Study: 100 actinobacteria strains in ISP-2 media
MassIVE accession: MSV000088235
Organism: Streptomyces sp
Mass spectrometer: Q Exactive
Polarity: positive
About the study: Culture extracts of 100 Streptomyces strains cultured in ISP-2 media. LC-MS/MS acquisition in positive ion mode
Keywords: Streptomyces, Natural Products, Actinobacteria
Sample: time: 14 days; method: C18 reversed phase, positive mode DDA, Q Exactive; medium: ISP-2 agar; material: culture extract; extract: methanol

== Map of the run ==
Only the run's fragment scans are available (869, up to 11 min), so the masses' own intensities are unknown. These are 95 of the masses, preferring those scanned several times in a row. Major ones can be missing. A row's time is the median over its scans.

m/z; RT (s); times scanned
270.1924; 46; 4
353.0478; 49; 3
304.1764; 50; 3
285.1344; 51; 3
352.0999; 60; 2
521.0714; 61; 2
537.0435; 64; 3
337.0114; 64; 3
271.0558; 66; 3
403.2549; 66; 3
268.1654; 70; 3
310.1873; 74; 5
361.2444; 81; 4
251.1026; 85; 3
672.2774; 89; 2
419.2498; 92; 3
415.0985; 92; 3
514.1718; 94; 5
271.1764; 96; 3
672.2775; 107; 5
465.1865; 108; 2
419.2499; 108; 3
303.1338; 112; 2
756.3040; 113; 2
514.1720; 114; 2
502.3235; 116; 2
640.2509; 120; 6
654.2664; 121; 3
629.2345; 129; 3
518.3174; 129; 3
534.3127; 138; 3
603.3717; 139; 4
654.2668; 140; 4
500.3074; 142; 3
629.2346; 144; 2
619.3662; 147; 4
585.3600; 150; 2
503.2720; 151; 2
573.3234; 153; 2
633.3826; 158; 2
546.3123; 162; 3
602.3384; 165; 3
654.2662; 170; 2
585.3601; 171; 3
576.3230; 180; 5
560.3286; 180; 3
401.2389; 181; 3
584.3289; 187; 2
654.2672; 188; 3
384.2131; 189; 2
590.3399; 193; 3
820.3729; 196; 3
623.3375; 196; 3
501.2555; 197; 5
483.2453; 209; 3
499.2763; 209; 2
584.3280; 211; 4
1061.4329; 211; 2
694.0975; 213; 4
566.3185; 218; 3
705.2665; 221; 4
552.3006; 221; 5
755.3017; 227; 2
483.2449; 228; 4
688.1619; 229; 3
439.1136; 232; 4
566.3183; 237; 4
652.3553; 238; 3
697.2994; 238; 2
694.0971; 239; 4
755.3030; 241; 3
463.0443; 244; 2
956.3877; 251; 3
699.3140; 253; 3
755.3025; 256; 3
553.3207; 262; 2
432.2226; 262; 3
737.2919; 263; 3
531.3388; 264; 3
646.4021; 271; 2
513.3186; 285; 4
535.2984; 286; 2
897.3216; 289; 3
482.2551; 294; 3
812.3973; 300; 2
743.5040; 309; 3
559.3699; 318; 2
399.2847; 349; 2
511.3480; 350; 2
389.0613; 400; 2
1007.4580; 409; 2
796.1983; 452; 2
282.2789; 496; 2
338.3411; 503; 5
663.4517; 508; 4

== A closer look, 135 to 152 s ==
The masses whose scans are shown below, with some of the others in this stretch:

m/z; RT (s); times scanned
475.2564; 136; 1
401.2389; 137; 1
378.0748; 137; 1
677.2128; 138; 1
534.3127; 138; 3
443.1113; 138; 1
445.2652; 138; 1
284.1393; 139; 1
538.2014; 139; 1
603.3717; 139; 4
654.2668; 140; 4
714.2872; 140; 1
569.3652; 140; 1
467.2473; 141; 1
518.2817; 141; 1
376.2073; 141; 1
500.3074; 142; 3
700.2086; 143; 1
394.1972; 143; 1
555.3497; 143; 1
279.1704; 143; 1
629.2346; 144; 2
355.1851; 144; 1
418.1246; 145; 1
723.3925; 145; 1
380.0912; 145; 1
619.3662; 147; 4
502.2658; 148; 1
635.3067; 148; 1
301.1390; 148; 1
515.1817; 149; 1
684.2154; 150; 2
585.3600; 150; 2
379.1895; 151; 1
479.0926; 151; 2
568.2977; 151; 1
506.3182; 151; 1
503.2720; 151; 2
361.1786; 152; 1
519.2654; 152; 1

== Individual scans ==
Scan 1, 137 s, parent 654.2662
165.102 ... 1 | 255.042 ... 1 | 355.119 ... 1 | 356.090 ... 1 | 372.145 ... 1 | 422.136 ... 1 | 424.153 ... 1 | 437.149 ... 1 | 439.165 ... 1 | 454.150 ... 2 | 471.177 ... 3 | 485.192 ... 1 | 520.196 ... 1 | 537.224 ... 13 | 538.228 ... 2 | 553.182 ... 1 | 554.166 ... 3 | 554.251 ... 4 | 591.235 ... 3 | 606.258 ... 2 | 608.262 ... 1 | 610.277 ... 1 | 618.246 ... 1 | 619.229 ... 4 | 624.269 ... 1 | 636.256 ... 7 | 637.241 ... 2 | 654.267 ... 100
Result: Formula candidates: C33H40N3O11+, score 0.56; C34H44N3O6S2+, score 0.09. Assuming C33H40N3O11+: assigned ions: 637.241 C33H37N2O11+, 636.256 C33H38N3O10+, 619.229 C33H35N2O10+, 618.246 C33H36N3O9+, 610.277 C32H40N3O9+, 608.262 C32H38N3O9+, 591.235 C32H35N2O9+, 554.251 C29H36N3O8+, 554.166 C28H28NO11+, 553.182 C28H29N2O10+, 537.224 C29H33N2O8+, 520.196 C29H30NO8+, 485.192 C25H29N2O8+, 471.177 C24H27N2O8+, 454.150 C24H24NO8+, 372.145 C20H22NO6+, 356.090 C22H14NO4+, 355.119 C20H19O6+, 165.102 C9H13N2O+. Precursor loses NH3 to 637.241, H2O to 636.256, H2O + NH3 to 619.229.

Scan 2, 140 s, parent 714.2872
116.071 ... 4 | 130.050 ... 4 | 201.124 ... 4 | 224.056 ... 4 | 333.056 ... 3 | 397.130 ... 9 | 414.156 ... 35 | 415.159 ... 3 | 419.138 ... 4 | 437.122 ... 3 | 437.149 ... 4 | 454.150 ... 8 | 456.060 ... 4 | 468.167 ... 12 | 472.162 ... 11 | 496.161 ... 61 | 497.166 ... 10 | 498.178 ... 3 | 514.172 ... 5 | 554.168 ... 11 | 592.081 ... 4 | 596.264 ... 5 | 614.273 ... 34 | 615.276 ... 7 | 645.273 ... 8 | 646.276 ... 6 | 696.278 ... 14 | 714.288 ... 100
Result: Formula candidates: C35H44N3O13+, score 0.23. Precursor loses H2O to 696.278. Low-mass fragments fit 130.050 C5H8NO3+, 116.071 C5H10NO2+.

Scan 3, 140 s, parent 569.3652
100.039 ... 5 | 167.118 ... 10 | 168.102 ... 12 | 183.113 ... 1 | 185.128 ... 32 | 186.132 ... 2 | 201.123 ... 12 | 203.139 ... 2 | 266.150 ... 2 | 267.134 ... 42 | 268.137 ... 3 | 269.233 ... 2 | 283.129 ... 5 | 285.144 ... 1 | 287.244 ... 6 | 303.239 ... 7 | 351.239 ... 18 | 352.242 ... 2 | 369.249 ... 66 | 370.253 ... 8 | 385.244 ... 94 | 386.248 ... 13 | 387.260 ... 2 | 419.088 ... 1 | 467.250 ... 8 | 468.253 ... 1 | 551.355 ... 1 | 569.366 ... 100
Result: Likely formula C27H48N6O7 ([M+H]+, ion C27H49N6O7+). (p = 0.90).
Peak assignments: m/z 100.039 C4H6NO2+ | m/z 167.118 C9H15N2O+ | m/z 168.102 C9H14NO2+ | m/z 185.128 C9H17N2O2+ | m/z 267.134 C13H19N2O4+ | m/z 283.129 C13H19N2O5+ | m/z 287.244 C14H31N4O2+ | m/z 303.239 C14H31N4O3+ | m/z 369.249 C18H33N4O4+ | m/z 385.244 C18H33N4O5+ | m/z 467.250 C22H35N4O7+ | m/z 569.366 precursor

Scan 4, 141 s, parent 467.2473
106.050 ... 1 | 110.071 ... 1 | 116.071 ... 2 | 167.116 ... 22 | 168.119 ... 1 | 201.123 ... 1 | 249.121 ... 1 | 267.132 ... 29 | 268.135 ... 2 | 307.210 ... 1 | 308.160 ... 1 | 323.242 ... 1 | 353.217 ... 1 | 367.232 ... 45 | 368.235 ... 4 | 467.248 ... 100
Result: Ion formula probably C20H36N4NaO7+. (p = 0.63).
Peak assignments: m/z 167.116 C7H16N2NaO+ | m/z 267.132 C11H20N2NaO4+ | m/z 367.232 C16H32N4NaO4+ | m/z 467.248 precursor

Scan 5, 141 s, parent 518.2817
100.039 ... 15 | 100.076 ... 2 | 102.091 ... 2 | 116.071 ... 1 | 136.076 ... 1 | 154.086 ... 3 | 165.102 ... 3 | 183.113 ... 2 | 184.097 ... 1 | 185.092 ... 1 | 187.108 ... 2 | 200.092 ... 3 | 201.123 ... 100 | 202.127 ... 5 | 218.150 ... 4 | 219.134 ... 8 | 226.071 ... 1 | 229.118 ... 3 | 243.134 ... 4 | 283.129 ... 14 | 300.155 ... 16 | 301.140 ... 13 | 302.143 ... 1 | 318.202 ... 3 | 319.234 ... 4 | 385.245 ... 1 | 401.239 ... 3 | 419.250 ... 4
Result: Low-mass fragments fit 100.039 C4H6NO2+.

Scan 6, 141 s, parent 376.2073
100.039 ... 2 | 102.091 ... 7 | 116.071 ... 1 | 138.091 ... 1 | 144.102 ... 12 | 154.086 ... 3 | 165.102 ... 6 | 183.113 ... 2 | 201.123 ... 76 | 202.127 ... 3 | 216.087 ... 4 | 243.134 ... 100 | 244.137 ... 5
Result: Likely formula C16H29N3O7 ([M+H]+, ion C16H30N3O7+). (p = 0.95).
Peak assignments: m/z 102.091 C5H12NO+ | m/z 144.102 C7H14NO2+ | m/z 165.102 C9H13N2O+ | m/z 243.134 C11H19N2O4+
Structure candidates for C16H29N3O7 [M+H]+, most likely first: CC(=O)N(O)CCCCCNC(=O)CCC(=O)N(O)CCCCC(=O)O (in silico), p=22% | none of these, p=78%

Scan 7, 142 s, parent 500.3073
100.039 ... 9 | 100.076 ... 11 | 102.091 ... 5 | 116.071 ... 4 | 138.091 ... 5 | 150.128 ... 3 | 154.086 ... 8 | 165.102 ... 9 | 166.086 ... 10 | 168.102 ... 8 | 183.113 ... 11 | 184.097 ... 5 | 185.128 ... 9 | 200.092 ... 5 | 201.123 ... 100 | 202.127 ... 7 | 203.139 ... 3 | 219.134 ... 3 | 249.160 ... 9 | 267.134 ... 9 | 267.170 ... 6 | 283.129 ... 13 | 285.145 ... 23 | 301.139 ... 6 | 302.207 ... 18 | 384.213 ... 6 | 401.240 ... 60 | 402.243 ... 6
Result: Likely formula C23H41N5O7 ([M+H]+, ion C23H42N5O7+). (p = 0.83).
Peak assignments: m/z 100.039 C4H6NO2+ | m/z 100.076 C5H10NO+ | m/z 102.091 C5H12NO+ | m/z 138.091 C8H12NO+ | m/z 154.086 C8H12NO2+ | m/z 165.102 C9H13N2O+ | m/z 166.086 C9H12NO2+ | m/z 168.102 C9H14NO2+ | m/z 183.113 C9H15N2O2+ | m/z 184.097 C9H14NO3+ | m/z 185.128 C9H17N2O2+ | m/z 200.092 C9H14NO4+ | m/z 249.160 C14H21N2O2+ | m/z 267.134 C13H19N2O4+ | m/z 267.170 C14H23N2O3+ | m/z 283.129 C13H19N2O5+ | m/z 285.145 C13H21N2O5+ | m/z 301.139 C13H21N2O6+ | m/z 302.207 C14H28N3O4+ | m/z 384.213 C18H30N3O6+ | m/z 401.240 C18H33N4O6+ (C5H9NO lost)

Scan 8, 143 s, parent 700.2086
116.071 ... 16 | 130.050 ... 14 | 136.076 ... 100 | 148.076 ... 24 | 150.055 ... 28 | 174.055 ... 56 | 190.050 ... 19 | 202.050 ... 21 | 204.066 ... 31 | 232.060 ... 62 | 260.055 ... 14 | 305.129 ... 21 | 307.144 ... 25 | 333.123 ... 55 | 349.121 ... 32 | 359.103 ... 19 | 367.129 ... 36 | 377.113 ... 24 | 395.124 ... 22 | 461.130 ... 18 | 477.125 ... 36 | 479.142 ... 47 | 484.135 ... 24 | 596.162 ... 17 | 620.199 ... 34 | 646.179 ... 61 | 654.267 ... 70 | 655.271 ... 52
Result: Precursor loses 3 H2O to 646.179. Low-mass fragments fit 136.076 C8H10NO+, 130.050 C5H8NO3+, 116.071 C5H10NO2+. Possible markers: 136.076 (tyrosine immonium).

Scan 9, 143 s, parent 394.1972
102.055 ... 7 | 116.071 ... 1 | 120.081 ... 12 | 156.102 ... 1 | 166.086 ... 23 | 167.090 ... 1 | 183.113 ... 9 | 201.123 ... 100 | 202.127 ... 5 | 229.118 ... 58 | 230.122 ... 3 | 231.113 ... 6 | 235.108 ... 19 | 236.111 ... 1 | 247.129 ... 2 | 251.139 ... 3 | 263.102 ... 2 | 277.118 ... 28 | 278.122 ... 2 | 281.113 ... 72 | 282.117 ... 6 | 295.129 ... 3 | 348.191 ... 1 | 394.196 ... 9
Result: Likely Glu-Val-Phe, CC(C)C(NC(=O)C(N)CCC(=O)O)C(=O)NC(Cc1ccccc1)C(=O)O or a close isomer (C19H27N3O6, [M+H]+). (p = 0.83).
Peak assignments: m/z 102.055 C4H8NO2+ | m/z 120.081 C8H10N+ | m/z 166.086 C9H12NO2+ | m/z 183.113 C9H15N2O2+ | m/z 229.118 C10H17N2O4+ | m/z 231.113 C13H15N2O2+ | m/z 235.108 C12H15N2O3+ | m/z 277.118 C14H17N2O4+ | m/z 281.113 C13H17N2O5+ | m/z 394.196 precursor

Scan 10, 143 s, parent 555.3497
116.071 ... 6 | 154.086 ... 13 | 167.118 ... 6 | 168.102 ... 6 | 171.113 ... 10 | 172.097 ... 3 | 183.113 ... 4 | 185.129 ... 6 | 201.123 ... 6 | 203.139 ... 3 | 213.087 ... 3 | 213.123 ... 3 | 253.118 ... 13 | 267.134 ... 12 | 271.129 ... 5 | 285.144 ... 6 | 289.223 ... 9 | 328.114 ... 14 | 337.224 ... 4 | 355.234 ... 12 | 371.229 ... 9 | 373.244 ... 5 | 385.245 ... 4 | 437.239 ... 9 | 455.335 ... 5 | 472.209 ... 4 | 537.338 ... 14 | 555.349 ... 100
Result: Likely formula C26H46N6O7 ([M+H]+, ion C26H47N6O7+). (p = 0.91).
Peak assignments: m/z 116.071 C5H10NO2+ | m/z 154.086 C8H12NO2+ | m/z 167.118 C9H15N2O+ | m/z 168.102 C9H14NO2+ | m/z 171.113 C8H15N2O2+ | m/z 172.097 C8H14NO3+ | m/z 183.113 C9H15N2O2+ | m/z 185.129 C9H17N2O2+ | m/z 203.139 C9H19N2O3+ | m/z 213.123 C10H17N2O3+ | m/z 285.144 C13H21N2O5+ | m/z 289.223 C13H29N4O3+ | m/z 328.114 C13H18N3O7+ | m/z 355.234 C17H31N4O4+ | m/z 371.229 C17H31N4O5+ | m/z 373.244 C17H33N4O5+ | m/z 385.245 C18H33N4O5+ | m/z 437.239 C21H33N4O6+ | m/z 455.335 C22H43N6O4+ | m/z 537.338 C26H45N6O6+ (H2O lost) | m/z 555.349 precursor

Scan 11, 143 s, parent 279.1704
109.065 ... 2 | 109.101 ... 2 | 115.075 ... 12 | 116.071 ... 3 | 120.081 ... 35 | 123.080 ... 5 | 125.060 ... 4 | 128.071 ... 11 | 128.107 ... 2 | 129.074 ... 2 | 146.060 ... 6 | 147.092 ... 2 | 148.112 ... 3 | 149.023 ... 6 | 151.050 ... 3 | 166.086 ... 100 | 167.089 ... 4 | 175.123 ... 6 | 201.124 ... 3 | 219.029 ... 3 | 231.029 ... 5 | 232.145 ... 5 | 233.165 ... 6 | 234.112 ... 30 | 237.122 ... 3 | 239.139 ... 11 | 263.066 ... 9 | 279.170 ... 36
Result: Likely formula C15H22N2O3 ([M+H]+, ion C15H23N2O3+). (p = 0.90).
Peak assignments: m/z 115.075 C6H11O2+ | m/z 120.081 C8H10N+ | m/z 123.080 C8H11O+ | m/z 128.071 C6H10NO2+ | m/z 146.060 C9H8NO+ | m/z 149.023 C8H5O3+ | m/z 166.086 C9H12NO2+ | m/z 175.123 C11H15N2+ | m/z 233.165 C14H21N2O+ (CH2O2 lost) | m/z 234.112 C13H16NO3+ (C2H7N lost) | m/z 239.139 C12H19N2O3+ (C3H4 lost) | m/z 279.170 precursor

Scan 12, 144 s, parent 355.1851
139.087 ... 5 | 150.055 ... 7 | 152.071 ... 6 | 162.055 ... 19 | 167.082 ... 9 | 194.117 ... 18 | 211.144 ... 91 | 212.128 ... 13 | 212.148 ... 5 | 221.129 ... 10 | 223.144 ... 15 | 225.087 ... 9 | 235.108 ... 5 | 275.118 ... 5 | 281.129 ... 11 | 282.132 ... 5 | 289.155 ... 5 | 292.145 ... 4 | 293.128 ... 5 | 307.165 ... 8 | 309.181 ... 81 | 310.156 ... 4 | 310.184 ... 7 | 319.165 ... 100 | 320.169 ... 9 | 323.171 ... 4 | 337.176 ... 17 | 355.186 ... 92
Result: Likely formula C17H26N2O6 ([M+H]+, ion C17H27N2O6+). (p = 0.84).
Peak assignments: m/z 139.087 C7H11N2O+ | m/z 150.055 C8H8NO2+ | m/z 152.071 C8H10NO2+ | m/z 162.055 C9H8NO2+ | m/z 167.082 C8H11N2O2+ | m/z 194.117 C11H16NO2+ | m/z 211.144 C11H19N2O2+ | m/z 212.128 C11H18NO3+ | m/z 221.129 C12H17N2O2+ | m/z 223.144 C12H19N2O2+ | m/z 225.087 C10H13N2O4+ | m/z 235.108 C12H15N2O3+ | m/z 289.155 C16H21N2O3+ | m/z 307.165 C16H23N2O4+ (CH4O2 lost) | m/z 309.181 C16H25N2O4+ (CH2O2 lost) | m/z 319.165 C17H23N2O4+ (2 H2O lost) | m/z 337.176 C17H25N2O5+ (H2O lost) | m/z 355.186 precursor
Structure candidates for C17H26N2O6 [M+H]+, most likely first: CC(C)CC1C(=O)N2CCCC2C2(O)OC(C(=O)O)(C(C)C)C(=O)N12, p=27% | none of these, p=73%

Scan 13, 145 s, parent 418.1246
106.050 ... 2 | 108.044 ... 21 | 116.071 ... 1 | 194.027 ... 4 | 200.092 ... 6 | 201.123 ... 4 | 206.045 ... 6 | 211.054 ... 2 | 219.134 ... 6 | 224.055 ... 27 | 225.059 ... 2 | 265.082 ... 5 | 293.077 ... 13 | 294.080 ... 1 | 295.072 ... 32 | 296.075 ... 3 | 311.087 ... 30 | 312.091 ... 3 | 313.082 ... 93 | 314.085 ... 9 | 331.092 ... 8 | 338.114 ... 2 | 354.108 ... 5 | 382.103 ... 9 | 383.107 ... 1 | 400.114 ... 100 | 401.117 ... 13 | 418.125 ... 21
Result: Formula C19H19N3O8 ([M+H]+), rings plus double bonds: 12. No structure assigned.
Peak assignments: m/z 108.044 C6H6NO+ | m/z 200.092 C9H14NO4+ | m/z 206.045 C10H8NO4+ | m/z 224.055 C10H10NO5+ | m/z 265.082 C12H13N2O5+ | m/z 293.077 C13H13N2O6+ | m/z 295.072 C16H11N2O4+ | m/z 311.087 C13H15N2O7+ | m/z 313.082 C16H13N2O5+ | m/z 331.092 C16H15N2O6+ (C3H5NO2 lost) | m/z 354.108 C18H16N3O5+ (CH2O2 + H2O lost) | m/z 382.103 C19H16N3O6+ (2 H2O lost) | m/z 400.114 C19H18N3O7+ (H2O lost) | m/z 418.125 precursor

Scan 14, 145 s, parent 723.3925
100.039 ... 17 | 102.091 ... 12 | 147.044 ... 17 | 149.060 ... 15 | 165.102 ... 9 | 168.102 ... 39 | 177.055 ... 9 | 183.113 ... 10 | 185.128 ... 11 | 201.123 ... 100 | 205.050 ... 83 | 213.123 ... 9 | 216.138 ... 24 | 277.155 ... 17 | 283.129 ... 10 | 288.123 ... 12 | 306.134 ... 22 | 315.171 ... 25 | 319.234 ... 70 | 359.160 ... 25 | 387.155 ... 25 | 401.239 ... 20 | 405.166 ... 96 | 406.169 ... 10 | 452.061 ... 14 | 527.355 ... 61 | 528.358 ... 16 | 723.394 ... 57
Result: Ion formula probably C34H55N6O11+. (p = 0.84).
Peak assignments: m/z 100.039 C4H6NO2+ | m/z 102.091 C5H12NO+ | m/z 147.044 C9H7O2+ | m/z 149.060 C9H9O2+ | m/z 165.102 C9H13N2O+ | m/z 168.102 C9H14NO2+ | m/z 177.055 C10H9O3+ | m/z 183.113 C9H15N2O2+ | m/z 185.128 C9H17N2O2+ | m/z 205.050 C11H9O4+ | m/z 213.123 C10H17N2O3+ | m/z 216.138 C14H18NO+ | m/z 277.155 C15H21N2O3+ | m/z 315.171 C18H23N2O3+ | m/z 319.234 C14H31N4O4+ | m/z 405.166 C20H25N2O7+ | m/z 723.394 precursor

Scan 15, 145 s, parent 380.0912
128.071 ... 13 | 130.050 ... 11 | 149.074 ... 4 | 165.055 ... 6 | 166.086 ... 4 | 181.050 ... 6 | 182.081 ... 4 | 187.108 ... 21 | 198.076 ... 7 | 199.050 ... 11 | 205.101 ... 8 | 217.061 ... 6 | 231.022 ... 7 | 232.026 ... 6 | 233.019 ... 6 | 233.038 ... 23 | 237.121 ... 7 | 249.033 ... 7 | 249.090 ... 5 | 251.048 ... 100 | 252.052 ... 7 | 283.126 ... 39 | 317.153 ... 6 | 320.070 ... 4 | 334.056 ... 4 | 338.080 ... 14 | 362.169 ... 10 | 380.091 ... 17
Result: Ion formula probably C16H18N3O6S+. (p = 0.60).
Peak assignments: m/z 128.071 C6H10NO2+ | m/z 130.050 C5H8NO3+ | m/z 165.055 C9H9O3+ | m/z 166.086 C9H12NO2+ | m/z 181.050 C9H9O4+ | m/z 198.076 C9H12NO4+ | m/z 199.050 C11H7N2O2+ | m/z 217.061 C11H9N2O3+ | m/z 231.022 C11H7N2O2S+ | m/z 233.038 C11H9N2O2S+ | m/z 249.033 C11H9N2O3S+ | m/z 251.048 C11H11N2O3S+ | m/z 320.070 C14H14N3O4S+ (C2H4O2 lost) | m/z 338.080 C14H16N3O5S+ (C2H2O lost) | m/z 380.091 precursor

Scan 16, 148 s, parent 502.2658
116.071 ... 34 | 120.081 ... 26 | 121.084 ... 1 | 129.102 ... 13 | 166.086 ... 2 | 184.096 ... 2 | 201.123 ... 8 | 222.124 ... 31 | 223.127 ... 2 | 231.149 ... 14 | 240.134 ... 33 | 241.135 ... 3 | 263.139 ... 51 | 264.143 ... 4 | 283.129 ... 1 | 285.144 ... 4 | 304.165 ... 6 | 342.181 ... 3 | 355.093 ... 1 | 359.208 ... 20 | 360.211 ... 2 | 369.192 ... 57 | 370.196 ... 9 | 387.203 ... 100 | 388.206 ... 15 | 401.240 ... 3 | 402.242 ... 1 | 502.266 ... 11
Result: Likely formula C25H35N5O6 ([M+H]+, ion C25H36N5O6+). (p = 0.90).
Peak assignments: m/z 116.071 C5H10NO2+ | m/z 120.081 C8H10N+ | m/z 129.102 C6H13N2O+ | m/z 222.124 C11H16N3O2+ | m/z 231.149 C14H19N2O+ | m/z 240.134 C11H18N3O3+ | m/z 263.139 C14H19N2O3+ | m/z 304.165 C16H22N3O3+ | m/z 359.208 C19H27N4O3+ | m/z 369.192 C20H25N4O3+ | m/z 387.203 C20H27N4O4+ | m/z 502.266 precursor
Structure candidates for C25H35N5O6 [M+H]+, most likely first: NCCCCC(NC(=O)C1CCC(=O)N1)C(=O)NC(Cc1ccccc1)C(=O)N1CCCC1C(=O)O (in silico), p=20% | none of these, p=80%

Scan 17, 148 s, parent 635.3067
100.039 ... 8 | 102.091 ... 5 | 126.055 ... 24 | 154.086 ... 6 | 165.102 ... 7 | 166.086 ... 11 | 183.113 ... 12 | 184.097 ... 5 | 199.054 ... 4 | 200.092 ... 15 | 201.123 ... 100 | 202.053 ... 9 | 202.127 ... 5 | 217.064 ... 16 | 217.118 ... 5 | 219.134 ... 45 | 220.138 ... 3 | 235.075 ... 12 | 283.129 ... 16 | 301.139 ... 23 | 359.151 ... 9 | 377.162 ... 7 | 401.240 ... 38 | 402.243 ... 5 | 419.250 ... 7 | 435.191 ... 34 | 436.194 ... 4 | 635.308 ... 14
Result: Likely formula C26H46N6O10S ([M+H]+, ion C26H47N6O10S+). (p = 0.75).
Peak assignments: m/z 100.039 C4H6NO2+ | m/z 102.091 C5H12NO+ | m/z 126.055 C6H8NO2+ | m/z 154.086 C8H12NO2+ | m/z 165.102 C9H13N2O+ | m/z 166.086 C9H12NO2+ | m/z 183.113 C9H15N2O2+ | m/z 184.097 C9H14NO3+ | m/z 200.092 C9H14NO4+ | m/z 202.053 C8H12NO3S+ | m/z 219.134 C9H19N2O4+ | m/z 419.250 C18H35N4O7+ | m/z 435.191 C17H31N4O7S+ | m/z 635.308 precursor
Structure candidates for C26H46N6O10S [M+H]+, most likely first: O=C1CCC(=O)N(O)CCCCCNC(=O)CCC(=O)N(O)CCS(=O)CCNC(=O)CCC(=O)N(O)CCCCCN1 (in silico), p=11% | O=C1CCC(=O)N(O)CCCCCNC(=O)CCC(=O)N(O)CCSCCNC(=O)CCC(=O)N(O)CCC(O)CCN1 (in silico), p=5% | none of these, p=84%

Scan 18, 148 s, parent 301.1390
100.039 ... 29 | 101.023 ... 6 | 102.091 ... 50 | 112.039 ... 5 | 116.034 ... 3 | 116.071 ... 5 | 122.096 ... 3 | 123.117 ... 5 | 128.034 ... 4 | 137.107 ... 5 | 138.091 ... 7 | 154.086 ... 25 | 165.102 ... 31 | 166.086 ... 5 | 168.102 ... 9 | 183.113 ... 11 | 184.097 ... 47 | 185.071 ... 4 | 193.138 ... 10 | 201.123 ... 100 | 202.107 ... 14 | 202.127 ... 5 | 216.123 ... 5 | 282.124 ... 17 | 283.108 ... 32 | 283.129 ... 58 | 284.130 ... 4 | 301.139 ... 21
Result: The ion is C13H21N2O6+. (p = 1.00).
Peak assignments: m/z 100.039 C4H6NO2+ | m/z 101.023 C4H5O3+ | m/z 102.091 C5H12NO+ | m/z 112.039 C5H6NO2+ | m/z 116.071 C5H10NO2+ | m/z 123.117 C9H15+ | m/z 137.107 C8H13N2+ | m/z 138.091 C8H12NO+ | m/z 154.086 C8H12NO2+ | m/z 165.102 C9H13N2O+ | m/z 166.086 C9H12NO2+ | m/z 168.102 C9H14NO2+ | m/z 183.113 C9H15N2O2+ | m/z 184.097 C9H14NO3+ | m/z 202.107 C9H16NO4+ (C4H5NO2 lost) | m/z 216.123 C10H18NO4+ (C3H3NO2 lost) | m/z 283.129 C13H19N2O5+ (H2O lost) | m/z 301.139 precursor

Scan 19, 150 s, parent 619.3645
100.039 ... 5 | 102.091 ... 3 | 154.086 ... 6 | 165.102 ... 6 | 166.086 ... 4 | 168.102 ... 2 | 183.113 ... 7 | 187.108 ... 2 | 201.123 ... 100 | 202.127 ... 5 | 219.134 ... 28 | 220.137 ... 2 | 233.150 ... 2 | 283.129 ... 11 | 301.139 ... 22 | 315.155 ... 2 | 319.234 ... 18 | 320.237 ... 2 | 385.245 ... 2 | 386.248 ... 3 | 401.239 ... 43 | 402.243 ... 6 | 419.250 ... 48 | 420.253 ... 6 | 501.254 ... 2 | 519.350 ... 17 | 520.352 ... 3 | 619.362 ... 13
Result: Likely formula C27H50N6O10 ([M+H]+, ion C27H51N6O10+). (p = 0.93).
Peak assignments: m/z 100.039 C4H6NO2+ | m/z 154.086 C8H12NO2+ | m/z 165.102 C9H13N2O+ | m/z 166.086 C9H12NO2+ | m/z 183.113 C9H15N2O2+ | m/z 219.134 C9H19N2O4+ | m/z 319.234 C14H31N4O4+ | m/z 419.250 C18H35N4O7+ | m/z 519.350 C23H47N6O7+ | m/z 619.362 precursor

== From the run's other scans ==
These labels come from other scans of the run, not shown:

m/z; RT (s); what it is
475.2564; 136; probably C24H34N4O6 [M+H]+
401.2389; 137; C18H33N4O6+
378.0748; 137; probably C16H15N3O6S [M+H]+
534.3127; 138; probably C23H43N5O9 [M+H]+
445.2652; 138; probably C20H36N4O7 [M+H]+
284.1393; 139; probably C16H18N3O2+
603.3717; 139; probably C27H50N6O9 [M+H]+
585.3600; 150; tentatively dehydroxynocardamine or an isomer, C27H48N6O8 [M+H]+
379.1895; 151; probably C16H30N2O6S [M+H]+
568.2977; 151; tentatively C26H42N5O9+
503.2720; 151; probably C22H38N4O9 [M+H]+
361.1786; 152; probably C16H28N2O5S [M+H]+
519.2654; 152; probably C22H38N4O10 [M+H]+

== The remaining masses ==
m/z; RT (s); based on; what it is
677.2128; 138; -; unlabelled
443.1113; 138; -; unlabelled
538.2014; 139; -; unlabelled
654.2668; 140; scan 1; unlabelled
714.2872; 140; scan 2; unlabelled
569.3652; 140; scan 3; probably C27H48N6O7 [M+H]+
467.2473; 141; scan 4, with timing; probably [M+Na]+ of the molecule that gives 445.2652 (C20H36N4O7)
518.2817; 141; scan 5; unlabelled
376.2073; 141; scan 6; probably C16H29N3O7 [M+H]+
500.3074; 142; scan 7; probably C23H41N5O7 [M+H]+
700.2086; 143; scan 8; unlabelled
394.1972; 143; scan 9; likely Glu-Val-Phe or an isomer, C19H27N3O6 [M+H]+
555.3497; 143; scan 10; probably C26H46N6O7 [M+H]+
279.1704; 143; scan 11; probably C15H22N2O3 [M+H]+
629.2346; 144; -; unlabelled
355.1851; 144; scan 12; probably C17H26N2O6 [M+H]+
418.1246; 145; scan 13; probably C19H19N3O8 [M+H]+
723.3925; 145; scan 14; tentatively C34H55N6O11+
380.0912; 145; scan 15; tentatively C16H18N3O6S+
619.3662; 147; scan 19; probably C27H50N6O10 [M+H]+
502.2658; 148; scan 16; probably C25H35N5O6 [M+H]+
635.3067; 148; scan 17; probably C26H46N6O10S [M+H]+
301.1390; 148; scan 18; C13H21N2O6+
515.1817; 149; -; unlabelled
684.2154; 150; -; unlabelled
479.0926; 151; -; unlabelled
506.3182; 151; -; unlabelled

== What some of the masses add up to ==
- At 138 s, 2 masses probably come from one molecule, C20H36N4O7: 445.2652 [M+H]+ and 467.2473 [M+Na]+.